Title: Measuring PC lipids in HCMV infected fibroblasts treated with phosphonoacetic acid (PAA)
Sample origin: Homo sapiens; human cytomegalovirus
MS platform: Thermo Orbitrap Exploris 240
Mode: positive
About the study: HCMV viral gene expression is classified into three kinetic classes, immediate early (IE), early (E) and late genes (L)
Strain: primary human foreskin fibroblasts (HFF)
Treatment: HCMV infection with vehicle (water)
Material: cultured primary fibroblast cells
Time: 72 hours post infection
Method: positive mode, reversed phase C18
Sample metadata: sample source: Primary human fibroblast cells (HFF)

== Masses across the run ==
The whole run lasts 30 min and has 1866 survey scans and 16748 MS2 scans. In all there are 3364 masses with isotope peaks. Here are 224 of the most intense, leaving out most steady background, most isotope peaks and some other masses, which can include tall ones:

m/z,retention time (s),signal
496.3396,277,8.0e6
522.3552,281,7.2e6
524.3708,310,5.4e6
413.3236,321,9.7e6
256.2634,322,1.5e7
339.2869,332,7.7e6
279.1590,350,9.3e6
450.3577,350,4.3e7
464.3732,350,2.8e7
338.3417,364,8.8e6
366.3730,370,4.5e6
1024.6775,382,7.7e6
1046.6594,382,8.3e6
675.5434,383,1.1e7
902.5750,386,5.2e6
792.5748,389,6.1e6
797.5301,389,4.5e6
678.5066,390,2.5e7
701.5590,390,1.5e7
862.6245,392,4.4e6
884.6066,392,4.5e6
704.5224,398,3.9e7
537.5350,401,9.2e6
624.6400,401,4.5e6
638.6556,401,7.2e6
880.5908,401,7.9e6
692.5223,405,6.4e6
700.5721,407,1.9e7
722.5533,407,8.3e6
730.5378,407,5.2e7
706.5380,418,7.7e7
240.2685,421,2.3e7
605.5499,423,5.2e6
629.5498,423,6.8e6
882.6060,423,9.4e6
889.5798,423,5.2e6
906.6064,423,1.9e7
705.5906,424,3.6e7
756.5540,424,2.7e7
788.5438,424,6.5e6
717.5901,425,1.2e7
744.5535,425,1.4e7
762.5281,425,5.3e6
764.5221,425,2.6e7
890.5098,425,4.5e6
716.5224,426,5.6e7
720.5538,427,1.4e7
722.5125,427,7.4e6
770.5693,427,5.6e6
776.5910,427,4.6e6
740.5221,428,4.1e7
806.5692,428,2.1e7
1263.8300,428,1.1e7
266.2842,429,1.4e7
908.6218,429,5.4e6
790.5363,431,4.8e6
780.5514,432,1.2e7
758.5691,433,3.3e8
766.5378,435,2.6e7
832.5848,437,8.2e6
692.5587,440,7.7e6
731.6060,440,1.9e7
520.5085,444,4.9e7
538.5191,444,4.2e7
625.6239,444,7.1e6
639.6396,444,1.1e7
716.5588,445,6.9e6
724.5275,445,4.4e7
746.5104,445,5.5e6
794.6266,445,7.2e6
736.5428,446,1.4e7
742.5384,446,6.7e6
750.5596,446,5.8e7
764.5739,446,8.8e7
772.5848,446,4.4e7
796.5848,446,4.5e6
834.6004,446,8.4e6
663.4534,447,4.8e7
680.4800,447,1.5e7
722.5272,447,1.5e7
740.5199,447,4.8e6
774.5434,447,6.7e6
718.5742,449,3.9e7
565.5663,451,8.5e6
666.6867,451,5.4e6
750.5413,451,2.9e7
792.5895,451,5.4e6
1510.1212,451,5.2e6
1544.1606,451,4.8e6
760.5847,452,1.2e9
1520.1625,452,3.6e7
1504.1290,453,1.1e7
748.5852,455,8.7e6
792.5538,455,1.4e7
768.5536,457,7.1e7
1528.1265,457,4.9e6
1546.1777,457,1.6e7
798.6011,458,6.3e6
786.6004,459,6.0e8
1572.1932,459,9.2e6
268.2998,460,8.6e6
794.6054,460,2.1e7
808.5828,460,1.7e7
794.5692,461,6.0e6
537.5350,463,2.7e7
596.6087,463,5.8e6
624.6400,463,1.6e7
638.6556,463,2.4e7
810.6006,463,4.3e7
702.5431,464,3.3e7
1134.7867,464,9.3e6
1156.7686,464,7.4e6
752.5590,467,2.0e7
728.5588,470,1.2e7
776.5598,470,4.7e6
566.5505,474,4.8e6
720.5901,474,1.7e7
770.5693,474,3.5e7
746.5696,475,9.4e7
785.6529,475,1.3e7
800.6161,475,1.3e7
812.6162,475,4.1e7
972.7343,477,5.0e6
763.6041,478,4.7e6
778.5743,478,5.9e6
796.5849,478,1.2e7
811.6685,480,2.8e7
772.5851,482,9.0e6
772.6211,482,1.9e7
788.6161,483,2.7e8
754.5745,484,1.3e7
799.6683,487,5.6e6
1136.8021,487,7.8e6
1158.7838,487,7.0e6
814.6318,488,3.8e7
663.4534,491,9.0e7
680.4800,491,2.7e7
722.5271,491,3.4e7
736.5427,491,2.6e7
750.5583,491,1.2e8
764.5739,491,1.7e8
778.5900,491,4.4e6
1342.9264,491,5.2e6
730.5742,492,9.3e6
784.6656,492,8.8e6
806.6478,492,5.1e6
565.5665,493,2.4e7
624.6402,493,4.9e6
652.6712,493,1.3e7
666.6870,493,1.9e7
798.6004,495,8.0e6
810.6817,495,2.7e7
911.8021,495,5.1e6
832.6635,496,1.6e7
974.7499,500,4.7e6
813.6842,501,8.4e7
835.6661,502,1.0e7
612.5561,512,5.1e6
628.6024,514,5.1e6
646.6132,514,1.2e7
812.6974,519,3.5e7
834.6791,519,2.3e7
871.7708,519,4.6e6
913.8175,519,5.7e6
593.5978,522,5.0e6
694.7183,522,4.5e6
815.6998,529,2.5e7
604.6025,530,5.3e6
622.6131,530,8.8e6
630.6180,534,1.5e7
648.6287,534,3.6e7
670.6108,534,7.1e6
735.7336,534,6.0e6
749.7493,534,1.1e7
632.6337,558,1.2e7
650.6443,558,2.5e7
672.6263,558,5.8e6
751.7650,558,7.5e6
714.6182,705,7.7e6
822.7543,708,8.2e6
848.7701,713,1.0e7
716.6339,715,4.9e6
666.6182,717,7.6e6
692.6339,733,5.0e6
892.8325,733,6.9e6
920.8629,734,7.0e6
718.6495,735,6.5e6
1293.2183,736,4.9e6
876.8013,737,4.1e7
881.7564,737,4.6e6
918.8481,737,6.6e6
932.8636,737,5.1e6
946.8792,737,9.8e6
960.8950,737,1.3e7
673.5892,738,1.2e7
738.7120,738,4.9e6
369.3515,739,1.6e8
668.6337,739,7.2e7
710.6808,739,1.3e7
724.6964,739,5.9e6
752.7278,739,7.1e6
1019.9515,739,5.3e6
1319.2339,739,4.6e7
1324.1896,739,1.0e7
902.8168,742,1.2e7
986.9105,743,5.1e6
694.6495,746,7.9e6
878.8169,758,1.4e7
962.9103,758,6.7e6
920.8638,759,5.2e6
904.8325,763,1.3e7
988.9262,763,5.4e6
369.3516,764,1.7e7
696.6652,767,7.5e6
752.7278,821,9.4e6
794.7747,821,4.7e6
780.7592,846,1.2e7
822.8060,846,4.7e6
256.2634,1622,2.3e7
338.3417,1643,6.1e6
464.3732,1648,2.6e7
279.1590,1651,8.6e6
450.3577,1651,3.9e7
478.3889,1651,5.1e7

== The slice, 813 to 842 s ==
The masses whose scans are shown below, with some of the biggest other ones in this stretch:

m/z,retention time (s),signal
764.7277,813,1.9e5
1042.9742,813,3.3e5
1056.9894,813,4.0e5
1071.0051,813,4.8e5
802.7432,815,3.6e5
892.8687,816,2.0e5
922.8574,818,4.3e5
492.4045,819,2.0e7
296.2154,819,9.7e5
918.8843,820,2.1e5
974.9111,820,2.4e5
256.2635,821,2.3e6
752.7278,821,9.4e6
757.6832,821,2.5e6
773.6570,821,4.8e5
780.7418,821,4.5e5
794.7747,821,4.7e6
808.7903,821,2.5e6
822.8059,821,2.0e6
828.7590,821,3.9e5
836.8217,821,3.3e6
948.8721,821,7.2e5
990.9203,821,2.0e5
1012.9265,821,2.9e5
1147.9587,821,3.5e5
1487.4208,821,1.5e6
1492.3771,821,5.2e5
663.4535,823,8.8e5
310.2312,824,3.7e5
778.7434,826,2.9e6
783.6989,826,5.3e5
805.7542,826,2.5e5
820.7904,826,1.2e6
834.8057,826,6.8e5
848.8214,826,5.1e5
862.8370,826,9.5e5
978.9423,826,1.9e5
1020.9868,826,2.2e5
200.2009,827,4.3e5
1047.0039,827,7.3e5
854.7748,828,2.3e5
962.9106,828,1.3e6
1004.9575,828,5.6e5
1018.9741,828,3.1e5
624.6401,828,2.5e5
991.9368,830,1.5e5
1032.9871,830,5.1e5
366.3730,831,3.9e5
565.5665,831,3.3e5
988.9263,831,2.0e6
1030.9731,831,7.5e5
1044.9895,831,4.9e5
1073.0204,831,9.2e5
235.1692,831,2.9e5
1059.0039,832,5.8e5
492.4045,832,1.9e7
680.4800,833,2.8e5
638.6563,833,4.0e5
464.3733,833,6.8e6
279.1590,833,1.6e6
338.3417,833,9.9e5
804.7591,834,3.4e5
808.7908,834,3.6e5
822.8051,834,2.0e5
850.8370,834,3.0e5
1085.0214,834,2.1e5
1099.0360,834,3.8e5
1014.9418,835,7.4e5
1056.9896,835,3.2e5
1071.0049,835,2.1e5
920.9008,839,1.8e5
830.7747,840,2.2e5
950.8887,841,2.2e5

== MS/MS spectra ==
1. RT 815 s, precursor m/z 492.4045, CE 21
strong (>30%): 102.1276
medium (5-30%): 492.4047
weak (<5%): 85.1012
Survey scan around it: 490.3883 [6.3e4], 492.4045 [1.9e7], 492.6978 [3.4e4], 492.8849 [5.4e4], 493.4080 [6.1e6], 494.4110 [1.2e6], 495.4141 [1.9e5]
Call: Best ion formula, uncertain: C30H54NO4+. Estimated probability 0.62.
Peak formulas, by exact mass:
  85.1012 = C6H13+
  102.1276 = C6H16N+
  492.4047 = C30H54NO4+ precursor

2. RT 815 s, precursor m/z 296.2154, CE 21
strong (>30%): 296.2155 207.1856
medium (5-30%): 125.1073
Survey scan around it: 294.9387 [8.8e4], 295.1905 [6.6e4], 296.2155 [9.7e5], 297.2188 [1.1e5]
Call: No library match. Formula candidates: C16H30N3S+ 0.80. If right, neutral C16H29N3S, [M+H]+. Under C16H30N3S+: assigned product ions: 207.1856 C13H23N2+, 125.1073 C7H13N2+.

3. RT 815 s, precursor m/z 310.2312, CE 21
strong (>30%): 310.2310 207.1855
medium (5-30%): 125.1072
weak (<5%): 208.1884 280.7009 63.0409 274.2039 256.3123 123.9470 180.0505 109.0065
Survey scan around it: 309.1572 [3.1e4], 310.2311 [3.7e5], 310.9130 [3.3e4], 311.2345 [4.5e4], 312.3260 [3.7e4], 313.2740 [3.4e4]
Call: [M+H]+ of C17H31N3S; best candidate, uncertain: N,N'-dicyclohexylthiomorpholine-4-carboximidamide, C1CCC(N=C(NC2CCCCC2)N2CCSCC2)CC1. A better scan would help confirm this. Estimated probability 0.52.
Structure candidates for C17H31N3S [M+H]+, most likely first:
  52% N,N'-dicyclohexylthiomorpholine-4-carboximidamide, C1CCC(N=C(NC2CCCCC2)N2CCSCC2)CC1
  48% something else
Peak formulas, by exact mass:
  125.1072 = C7H13N2+ (C10H19NS lost)
  207.1855 = C13H23N2+ (C4H9NS lost)
  310.2310 = C17H32N3S+ precursor

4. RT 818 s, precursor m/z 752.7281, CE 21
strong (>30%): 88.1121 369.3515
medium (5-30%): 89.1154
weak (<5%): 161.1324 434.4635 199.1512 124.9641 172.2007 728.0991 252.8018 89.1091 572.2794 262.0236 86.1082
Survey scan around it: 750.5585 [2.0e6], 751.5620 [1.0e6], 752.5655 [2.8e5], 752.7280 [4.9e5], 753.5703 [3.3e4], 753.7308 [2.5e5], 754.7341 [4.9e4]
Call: Ion formula C51H94NO2+; adduct and structure open. Estimated probability 0.95. Likely class: Steroids and steroid derivatives. A better scan would help confirm this.
Peak formulas, by exact mass:
  161.1324 = C12H17+
  369.3515 = C27H45+

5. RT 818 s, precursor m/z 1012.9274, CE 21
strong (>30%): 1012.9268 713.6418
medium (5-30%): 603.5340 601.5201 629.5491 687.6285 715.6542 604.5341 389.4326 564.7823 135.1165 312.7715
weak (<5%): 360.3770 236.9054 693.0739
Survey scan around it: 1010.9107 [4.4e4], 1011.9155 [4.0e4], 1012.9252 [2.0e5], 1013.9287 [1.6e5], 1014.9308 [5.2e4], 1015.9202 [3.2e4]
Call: Level 3: TG 62:4 | C65H118O6 | [M+NH4]+. Only the total of carbons and double bonds is known.
Peak formulas, by exact mass:
  135.1165 = C10H15+
  601.5201 = C39H69O4+
  603.5340 = C39H71O4+
  629.5491 = C41H73O4+
  687.6285 = C45H83O4+
  1012.9268 = C65H122NO6+ precursor

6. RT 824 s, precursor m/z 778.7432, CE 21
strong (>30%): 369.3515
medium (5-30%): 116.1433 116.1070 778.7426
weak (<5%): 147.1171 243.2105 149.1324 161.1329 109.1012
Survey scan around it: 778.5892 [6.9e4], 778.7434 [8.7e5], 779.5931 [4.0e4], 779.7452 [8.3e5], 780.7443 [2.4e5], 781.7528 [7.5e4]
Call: Ion formula C53H96NO2+; adduct and structure open. Estimated probability 0.99. Likely class: Steroids and steroid derivatives.
Peak formulas, by exact mass:
  147.1171 = C11H15+
  369.3515 = C27H45+
  778.7426 = C53H96NO2+ precursor

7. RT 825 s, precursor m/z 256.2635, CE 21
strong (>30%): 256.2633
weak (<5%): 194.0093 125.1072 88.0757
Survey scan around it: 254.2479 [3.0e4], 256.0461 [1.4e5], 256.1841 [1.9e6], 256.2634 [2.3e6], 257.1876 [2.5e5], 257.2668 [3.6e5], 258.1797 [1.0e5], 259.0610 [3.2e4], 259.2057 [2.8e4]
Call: Ion formula C16H34NO+; adduct and structure open. Possibly formed in the source.

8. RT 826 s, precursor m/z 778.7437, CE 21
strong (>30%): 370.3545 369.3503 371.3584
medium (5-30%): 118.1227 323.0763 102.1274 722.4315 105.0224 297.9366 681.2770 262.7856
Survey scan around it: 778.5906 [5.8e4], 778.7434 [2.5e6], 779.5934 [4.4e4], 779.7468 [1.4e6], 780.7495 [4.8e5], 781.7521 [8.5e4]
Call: Ion formula C53H96NO2+; adduct and structure open. A better scan would help confirm this. Some main peaks are unassigned, so the spectrum may be mixed.

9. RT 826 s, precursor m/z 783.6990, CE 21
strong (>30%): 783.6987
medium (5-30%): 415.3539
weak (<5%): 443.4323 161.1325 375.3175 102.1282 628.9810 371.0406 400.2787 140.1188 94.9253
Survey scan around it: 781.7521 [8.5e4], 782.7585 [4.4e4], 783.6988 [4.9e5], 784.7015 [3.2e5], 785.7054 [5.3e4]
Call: Tentatively the lipid CE 26:2 (C53H92O2, [M+Na]+). This ion alone may not settle the call. Estimated probability 0.90.
Peak formulas, by exact mass:
  161.1325 = C12H17+
  415.3539 = C26H48NaO2+
  783.6987 = C53H92NaO2+ precursor

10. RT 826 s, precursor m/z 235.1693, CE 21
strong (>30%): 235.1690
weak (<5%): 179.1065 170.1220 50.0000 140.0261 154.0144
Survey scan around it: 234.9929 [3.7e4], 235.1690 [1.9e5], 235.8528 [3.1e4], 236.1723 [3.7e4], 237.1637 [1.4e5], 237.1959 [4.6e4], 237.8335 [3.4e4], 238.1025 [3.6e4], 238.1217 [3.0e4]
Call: Best ion formula, uncertain: C15H23O2+.

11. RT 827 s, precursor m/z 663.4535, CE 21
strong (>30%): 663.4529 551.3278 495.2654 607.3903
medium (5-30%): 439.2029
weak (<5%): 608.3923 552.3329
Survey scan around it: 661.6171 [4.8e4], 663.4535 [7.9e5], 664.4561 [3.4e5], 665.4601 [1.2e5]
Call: [M+H]+ of C42H63O4P; probably Tris(2,4-di-tert-butylphenyl)phosphate, CC(C)(C)c1ccc(OP(=O)(Oc2ccc(C(C)(C)C)cc2C(C)(C)C)Oc2ccc(C(C)(C)C)cc2C(C)(C)C)c(C(C)(C)C)c1 or a near isomer. Estimated probability 0.75. Likely class: Organic phosphoric acids and derivatives.
Structure candidates for C42H63O4P [M+H]+, most likely first:
  40% Tris(2,4-di-tert-butylphenyl)phosphate, CC(C)(C)c1ccc(OP(=O)(Oc2ccc(C(C)(C)C)cc2C(C)(C)C)Oc2ccc(C(C)(C)C)cc2C(C)(C)C)c(C(C)(C)C)c1
  4% tris(3,5-ditert-butylphenyl) phosphate, CC(C)(C)c1cc(OP(=O)(Oc2cc(C(C)(C)C)cc(C(C)(C)C)c2)Oc2cc(C(C)(C)C)cc(C(C)(C)C)c2)cc(C(C)(C)C)c1
  56% something else
Peak formulas, by exact mass:
  439.2029 = C26H32O4P+
  495.2654 = C30H40O4P+ (C12H24 lost)
  551.3278 = C34H48O4P+ (C8H16 lost)
  607.3903 = C38H56O4P+ (C4H8 lost)
  663.4529 = C42H64O4P+ precursor

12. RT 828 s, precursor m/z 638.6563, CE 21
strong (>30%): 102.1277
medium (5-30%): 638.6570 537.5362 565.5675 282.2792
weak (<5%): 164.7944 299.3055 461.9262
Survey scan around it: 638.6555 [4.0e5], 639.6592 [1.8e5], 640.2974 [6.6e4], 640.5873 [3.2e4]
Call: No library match. Formula candidates: C40H84N3O2+ 0.48.

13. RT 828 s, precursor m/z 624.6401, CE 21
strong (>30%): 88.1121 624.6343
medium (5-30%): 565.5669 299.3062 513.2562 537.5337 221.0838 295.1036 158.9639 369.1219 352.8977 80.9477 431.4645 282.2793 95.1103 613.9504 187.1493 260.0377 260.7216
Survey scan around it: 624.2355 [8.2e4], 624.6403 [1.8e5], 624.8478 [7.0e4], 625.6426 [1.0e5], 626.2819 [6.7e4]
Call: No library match. Formula candidates: C39H82N3O2+ 0.18. Neutral losses: C3H9N to 565.5669.

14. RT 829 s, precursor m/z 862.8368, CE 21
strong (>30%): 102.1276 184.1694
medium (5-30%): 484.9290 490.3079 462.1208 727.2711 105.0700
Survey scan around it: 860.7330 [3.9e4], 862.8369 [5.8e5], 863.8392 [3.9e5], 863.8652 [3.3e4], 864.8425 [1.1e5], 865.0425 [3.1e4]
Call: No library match. No formula scored well.

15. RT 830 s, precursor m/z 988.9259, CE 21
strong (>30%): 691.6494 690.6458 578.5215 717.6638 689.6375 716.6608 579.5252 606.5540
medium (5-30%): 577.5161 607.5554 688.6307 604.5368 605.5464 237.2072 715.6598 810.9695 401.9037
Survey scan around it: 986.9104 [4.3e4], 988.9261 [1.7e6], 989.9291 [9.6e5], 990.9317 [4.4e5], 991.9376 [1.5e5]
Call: Ion formula C63H122NO6+; adduct and structure open.

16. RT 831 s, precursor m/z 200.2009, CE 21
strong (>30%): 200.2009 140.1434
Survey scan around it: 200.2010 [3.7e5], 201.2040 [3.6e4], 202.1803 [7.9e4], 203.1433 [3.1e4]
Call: C12H26NO+; most likely C12H25NO as [M+H]+. No structure assigned. Estimated probability 0.76.
Peak formulas, by exact mass:
  140.1434 = C9H18N+ (C3H8O lost)
  200.2009 = C12H26NO+ precursor

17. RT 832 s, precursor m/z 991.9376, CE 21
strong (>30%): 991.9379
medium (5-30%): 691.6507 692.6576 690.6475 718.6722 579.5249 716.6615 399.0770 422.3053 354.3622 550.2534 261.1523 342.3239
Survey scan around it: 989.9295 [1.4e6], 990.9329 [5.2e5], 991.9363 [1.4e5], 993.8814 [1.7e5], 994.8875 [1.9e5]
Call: Best ion formula, uncertain: C62H123N2O6+. This ion alone may not settle the call.

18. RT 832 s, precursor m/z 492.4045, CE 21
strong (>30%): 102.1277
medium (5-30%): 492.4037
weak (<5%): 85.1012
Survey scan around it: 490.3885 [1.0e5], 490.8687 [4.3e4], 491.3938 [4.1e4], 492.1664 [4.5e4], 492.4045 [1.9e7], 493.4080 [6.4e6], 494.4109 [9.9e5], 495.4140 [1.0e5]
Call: Best ion formula, uncertain: C30H54NO4+. A better scan would help confirm this. Estimated probability 0.72.
Peak formulas, by exact mass:
  102.1277 = C6H16N+
  492.4037 = C30H54NO4+ precursor

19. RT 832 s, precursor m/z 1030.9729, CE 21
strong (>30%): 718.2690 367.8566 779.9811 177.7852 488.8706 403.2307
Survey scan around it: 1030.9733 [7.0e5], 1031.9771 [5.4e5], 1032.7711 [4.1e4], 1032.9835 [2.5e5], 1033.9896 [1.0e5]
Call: Best ion formula, uncertain: C66H128NO6+. A better scan would help confirm this. Some main peaks are unassigned, so the spectrum may be mixed.

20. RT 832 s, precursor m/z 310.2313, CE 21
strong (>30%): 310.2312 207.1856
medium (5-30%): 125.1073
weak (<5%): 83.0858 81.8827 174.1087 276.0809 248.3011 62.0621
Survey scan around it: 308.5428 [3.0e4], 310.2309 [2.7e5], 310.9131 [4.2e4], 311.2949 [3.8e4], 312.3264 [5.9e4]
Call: Best ion formula, uncertain: C17H32N3S+. Estimated probability 0.56.
Structure candidates for C17H31N3S [M+H]+, most likely first:
  46% N,N'-dicyclohexylthiomorpholine-4-carboximidamide, C1CCC(N=C(NC2CCCCC2)N2CCSCC2)CC1
  54% something else
Peak formulas, by exact mass:
  83.0858 = C6H11+
  125.1073 = C7H13N2+ (C10H19NS lost)
  207.1856 = C13H23N2+ (C4H9NS lost)
  310.2312 = C17H32N3S+ precursor

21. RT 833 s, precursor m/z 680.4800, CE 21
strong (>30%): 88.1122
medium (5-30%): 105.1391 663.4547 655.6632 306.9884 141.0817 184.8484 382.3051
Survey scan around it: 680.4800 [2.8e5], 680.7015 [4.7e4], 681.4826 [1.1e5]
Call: Ion formula C42H67NO4P+; adduct and structure open. This ion alone may not settle the call.

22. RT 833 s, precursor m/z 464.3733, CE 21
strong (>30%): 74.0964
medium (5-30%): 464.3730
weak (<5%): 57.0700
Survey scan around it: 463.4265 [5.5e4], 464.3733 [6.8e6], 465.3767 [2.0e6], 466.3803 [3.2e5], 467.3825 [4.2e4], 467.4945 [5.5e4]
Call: Best ion formula, uncertain: C28H50NO4+. Estimated probability 0.88.
Peak formulas, by exact mass:
  74.0964 = C4H12N+
  464.3730 = C28H50NO4+ precursor

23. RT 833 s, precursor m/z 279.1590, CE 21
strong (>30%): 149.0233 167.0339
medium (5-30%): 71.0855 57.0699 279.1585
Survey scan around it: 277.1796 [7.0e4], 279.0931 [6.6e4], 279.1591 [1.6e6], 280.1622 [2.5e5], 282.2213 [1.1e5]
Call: [M+H]+ of C16H22O4; best candidate, uncertain: MEHP, CCCCC(CC)COC(=O)c1ccccc1C(=O)O. Estimated probability 0.67. Likely class: Benzene and substituted derivatives.
Structure candidates for C16H22O4 [M+H]+, most likely first:
  67% MEHP, CCCCC(CC)COC(=O)c1ccccc1C(=O)O
  4% Octyl hydrogen phthalate, CCCCCCCCOC(=O)c1ccccc1C(=O)O
  29% something else
Peak formulas, by exact mass:
  57.0699 = C4H9+
  71.0855 = C5H11+
  149.0233 = C8H5O3+ (C8H18O lost)
  167.0339 = C8H7O4+ (C8H16 lost)
  279.1585 = C16H23O4+ precursor

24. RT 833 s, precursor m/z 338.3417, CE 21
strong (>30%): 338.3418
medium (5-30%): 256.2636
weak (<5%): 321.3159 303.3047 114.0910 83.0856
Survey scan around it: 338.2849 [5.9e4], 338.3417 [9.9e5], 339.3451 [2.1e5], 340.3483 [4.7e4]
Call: C22H44NO+; most likely C22H43NO as [M+H]+. No structure assigned. Estimated probability 0.89.
Peak formulas, by exact mass:
  83.0856 = C6H11+
  114.0910 = C6H12NO+
  256.2636 = C16H34NO+ (C6H10 lost)
  303.3047 = C22H39+ (H2O + NH3 lost)
  321.3159 = C22H41O+ (NH3 lost)
  338.3418 = C22H44NO+ precursor

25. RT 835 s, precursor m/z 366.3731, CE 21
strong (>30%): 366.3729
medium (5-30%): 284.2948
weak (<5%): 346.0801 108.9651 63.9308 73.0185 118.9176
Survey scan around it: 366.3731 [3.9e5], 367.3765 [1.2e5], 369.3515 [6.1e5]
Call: Best ion formula, uncertain: C24H48NO+. Estimated probability 0.71.
Structure candidates for C24H47NO [M+H]+, most likely first:
  14% N-cyclohexyloctadecanamide, CCCCCCCCCCCCCCCCCC(=O)NC1CCCCC1
  86% something else
Peak formulas, by exact mass:
  284.2948 = C18H38NO+ (C6H10 lost)
  366.3729 = C24H48NO+ precursor

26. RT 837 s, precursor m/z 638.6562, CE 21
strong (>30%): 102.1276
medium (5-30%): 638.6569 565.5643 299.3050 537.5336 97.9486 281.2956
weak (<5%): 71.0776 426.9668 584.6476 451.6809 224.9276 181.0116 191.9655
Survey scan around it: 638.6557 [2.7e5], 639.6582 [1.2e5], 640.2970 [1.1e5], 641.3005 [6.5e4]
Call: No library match. Formula candidates: C40H84N3O2+ 0.27.

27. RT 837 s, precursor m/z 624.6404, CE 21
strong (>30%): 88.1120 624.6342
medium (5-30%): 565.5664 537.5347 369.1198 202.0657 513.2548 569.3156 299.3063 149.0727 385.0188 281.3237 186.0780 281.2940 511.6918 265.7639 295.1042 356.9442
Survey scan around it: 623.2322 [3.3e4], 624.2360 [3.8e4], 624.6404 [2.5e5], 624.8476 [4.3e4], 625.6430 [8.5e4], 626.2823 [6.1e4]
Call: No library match. Formula candidates: C39H82N3O2+ 0.27. Neutral losses: C3H9N to 565.5664.

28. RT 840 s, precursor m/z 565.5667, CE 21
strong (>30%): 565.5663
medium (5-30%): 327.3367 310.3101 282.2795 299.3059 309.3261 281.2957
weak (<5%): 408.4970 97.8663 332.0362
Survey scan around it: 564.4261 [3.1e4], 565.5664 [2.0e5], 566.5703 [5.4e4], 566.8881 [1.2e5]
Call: [M+H]+ of C36H72N2O2; probably N-[2-(hexadecanoylamino)ethyl]octadecanamide, CCCCCCCCCCCCCCCCCC(=O)NCCNC(=O)CCCCCCCCCCCCCCC or a near isomer. Estimated probability 0.72.
Peak formulas, by exact mass:
  281.2957 = C18H37N2+
  282.2795 = C18H36NO+
  299.3059 = C18H39N2O+
  309.3261 = C20H41N2+
  310.3101 = C20H40NO+
  327.3367 = C20H43N2O+
  565.5663 = C36H73N2O2+ precursor

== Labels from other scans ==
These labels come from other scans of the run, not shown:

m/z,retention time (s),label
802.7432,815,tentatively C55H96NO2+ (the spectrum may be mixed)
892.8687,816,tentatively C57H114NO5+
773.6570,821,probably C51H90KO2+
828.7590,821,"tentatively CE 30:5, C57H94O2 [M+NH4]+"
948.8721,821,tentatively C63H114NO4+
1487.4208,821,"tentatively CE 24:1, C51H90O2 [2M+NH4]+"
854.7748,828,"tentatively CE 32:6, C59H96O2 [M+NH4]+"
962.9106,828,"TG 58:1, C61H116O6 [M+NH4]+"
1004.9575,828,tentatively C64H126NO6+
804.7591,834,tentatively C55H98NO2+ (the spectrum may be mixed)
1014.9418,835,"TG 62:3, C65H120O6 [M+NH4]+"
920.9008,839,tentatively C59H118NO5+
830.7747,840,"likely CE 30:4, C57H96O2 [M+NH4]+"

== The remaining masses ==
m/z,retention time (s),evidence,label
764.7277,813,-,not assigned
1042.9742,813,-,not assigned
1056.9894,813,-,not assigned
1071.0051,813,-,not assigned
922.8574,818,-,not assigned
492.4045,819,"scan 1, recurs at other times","tentatively C30H54NO4+ (perhaps background, or a peak's tail)"
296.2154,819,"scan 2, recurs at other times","not assigned (perhaps background, or a peak's tail)"
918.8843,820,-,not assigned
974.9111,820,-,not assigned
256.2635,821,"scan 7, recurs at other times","probably C16H34NO+ (perhaps background, or a peak's tail)"
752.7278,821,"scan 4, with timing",probably [M+NH4]+ of the molecule that gives 1487.4208 (tentatively CE 24:1)
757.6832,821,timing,probably [M+Na]+ of the molecule that gives 773.6570 (C51H90O2)
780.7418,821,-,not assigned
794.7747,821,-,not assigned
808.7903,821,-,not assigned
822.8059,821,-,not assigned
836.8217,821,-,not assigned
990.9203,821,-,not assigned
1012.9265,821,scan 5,"TG 62:4, C65H118O6 [M+NH4]+"
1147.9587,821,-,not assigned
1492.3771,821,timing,probably [2M+Na]+ of the molecule that gives 1487.4208 (tentatively CE 24:1)
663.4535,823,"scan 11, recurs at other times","likely Tris(2,4-di-tert-butylphenyl)phosphate or an isomer, C42H63O4P [M+H]+, usually a lab contaminant (perhaps background, or a peak's tail)"
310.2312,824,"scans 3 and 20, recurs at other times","tentatively N,N'-dicyclohexylthiomorpholine-4-carboximidamide, C17H31N3S [M+H]+ (perhaps background, or a peak's tail)"
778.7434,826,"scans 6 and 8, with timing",probably [M+NH4]+ of the molecule that gives 783.6989 (tentatively CE 26:2)
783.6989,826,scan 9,"tentatively CE 26:2, C53H92O2 [M+Na]+"
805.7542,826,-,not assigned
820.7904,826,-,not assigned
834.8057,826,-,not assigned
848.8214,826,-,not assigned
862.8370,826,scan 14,not assigned
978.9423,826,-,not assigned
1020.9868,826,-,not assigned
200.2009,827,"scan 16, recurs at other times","probably C12H25NO [M+H]+ (perhaps background, or a peak's tail)"
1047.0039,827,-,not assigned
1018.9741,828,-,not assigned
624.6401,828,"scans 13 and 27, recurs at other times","not assigned (perhaps background, or a peak's tail)"
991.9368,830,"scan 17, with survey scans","probably an isotope peak of 988.9263, and not the ion that its scan alone suggests"
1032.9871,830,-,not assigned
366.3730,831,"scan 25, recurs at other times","tentatively C24H48NO+ (perhaps background, or a peak's tail)"
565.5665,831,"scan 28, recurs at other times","likely N-[2-(hexadecanoylamino)ethyl]octadecanamide or an isomer, C36H72N2O2 [M+H]+, usually a lab contaminant (perhaps background, or a peak's tail)"
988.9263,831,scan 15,probably C63H122NO6+
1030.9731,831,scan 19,tentatively C66H128NO6+ (the spectrum may be mixed)
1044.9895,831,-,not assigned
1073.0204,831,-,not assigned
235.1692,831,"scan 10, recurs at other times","tentatively C15H23O2+ (perhaps background, or a peak's tail)"
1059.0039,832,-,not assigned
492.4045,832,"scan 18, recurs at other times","tentatively C30H54NO4+ (perhaps background, or a peak's tail)"
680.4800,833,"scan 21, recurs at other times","probably C42H67NO4P+ (perhaps background, or a peak's tail)"
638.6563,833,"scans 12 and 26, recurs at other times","not assigned (perhaps background, or a peak's tail)"
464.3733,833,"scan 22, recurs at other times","tentatively C28H50NO4+ (perhaps background, or a peak's tail)"
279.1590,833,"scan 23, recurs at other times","tentatively MEHP, C16H22O4 [M+H]+, usually a lab contaminant (perhaps background, or a peak's tail)"
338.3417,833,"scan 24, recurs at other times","probably C22H43NO [M+H]+ (perhaps background, or a peak's tail)"
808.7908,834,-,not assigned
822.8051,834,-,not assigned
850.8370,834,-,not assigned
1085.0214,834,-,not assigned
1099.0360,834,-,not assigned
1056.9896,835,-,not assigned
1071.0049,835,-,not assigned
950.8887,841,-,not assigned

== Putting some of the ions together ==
- At 821 s, 3 masses probably come from one molecule, tentatively CE 24:1 (C51H90O2): 1487.4208 [2M+NH4]+, 752.7278 [M+NH4]+ and 1492.3771 [2M+Na]+.
- At 821 s, 2 masses probably come from one molecule, C51H90O2: 773.6570 [M+K]+ and 757.6832 [M+Na]+.
- At 826 s, 2 masses probably come from one molecule, tentatively CE 26:2 (C53H92O2): 783.6989 [M+Na]+ and 778.7434 [M+NH4]+.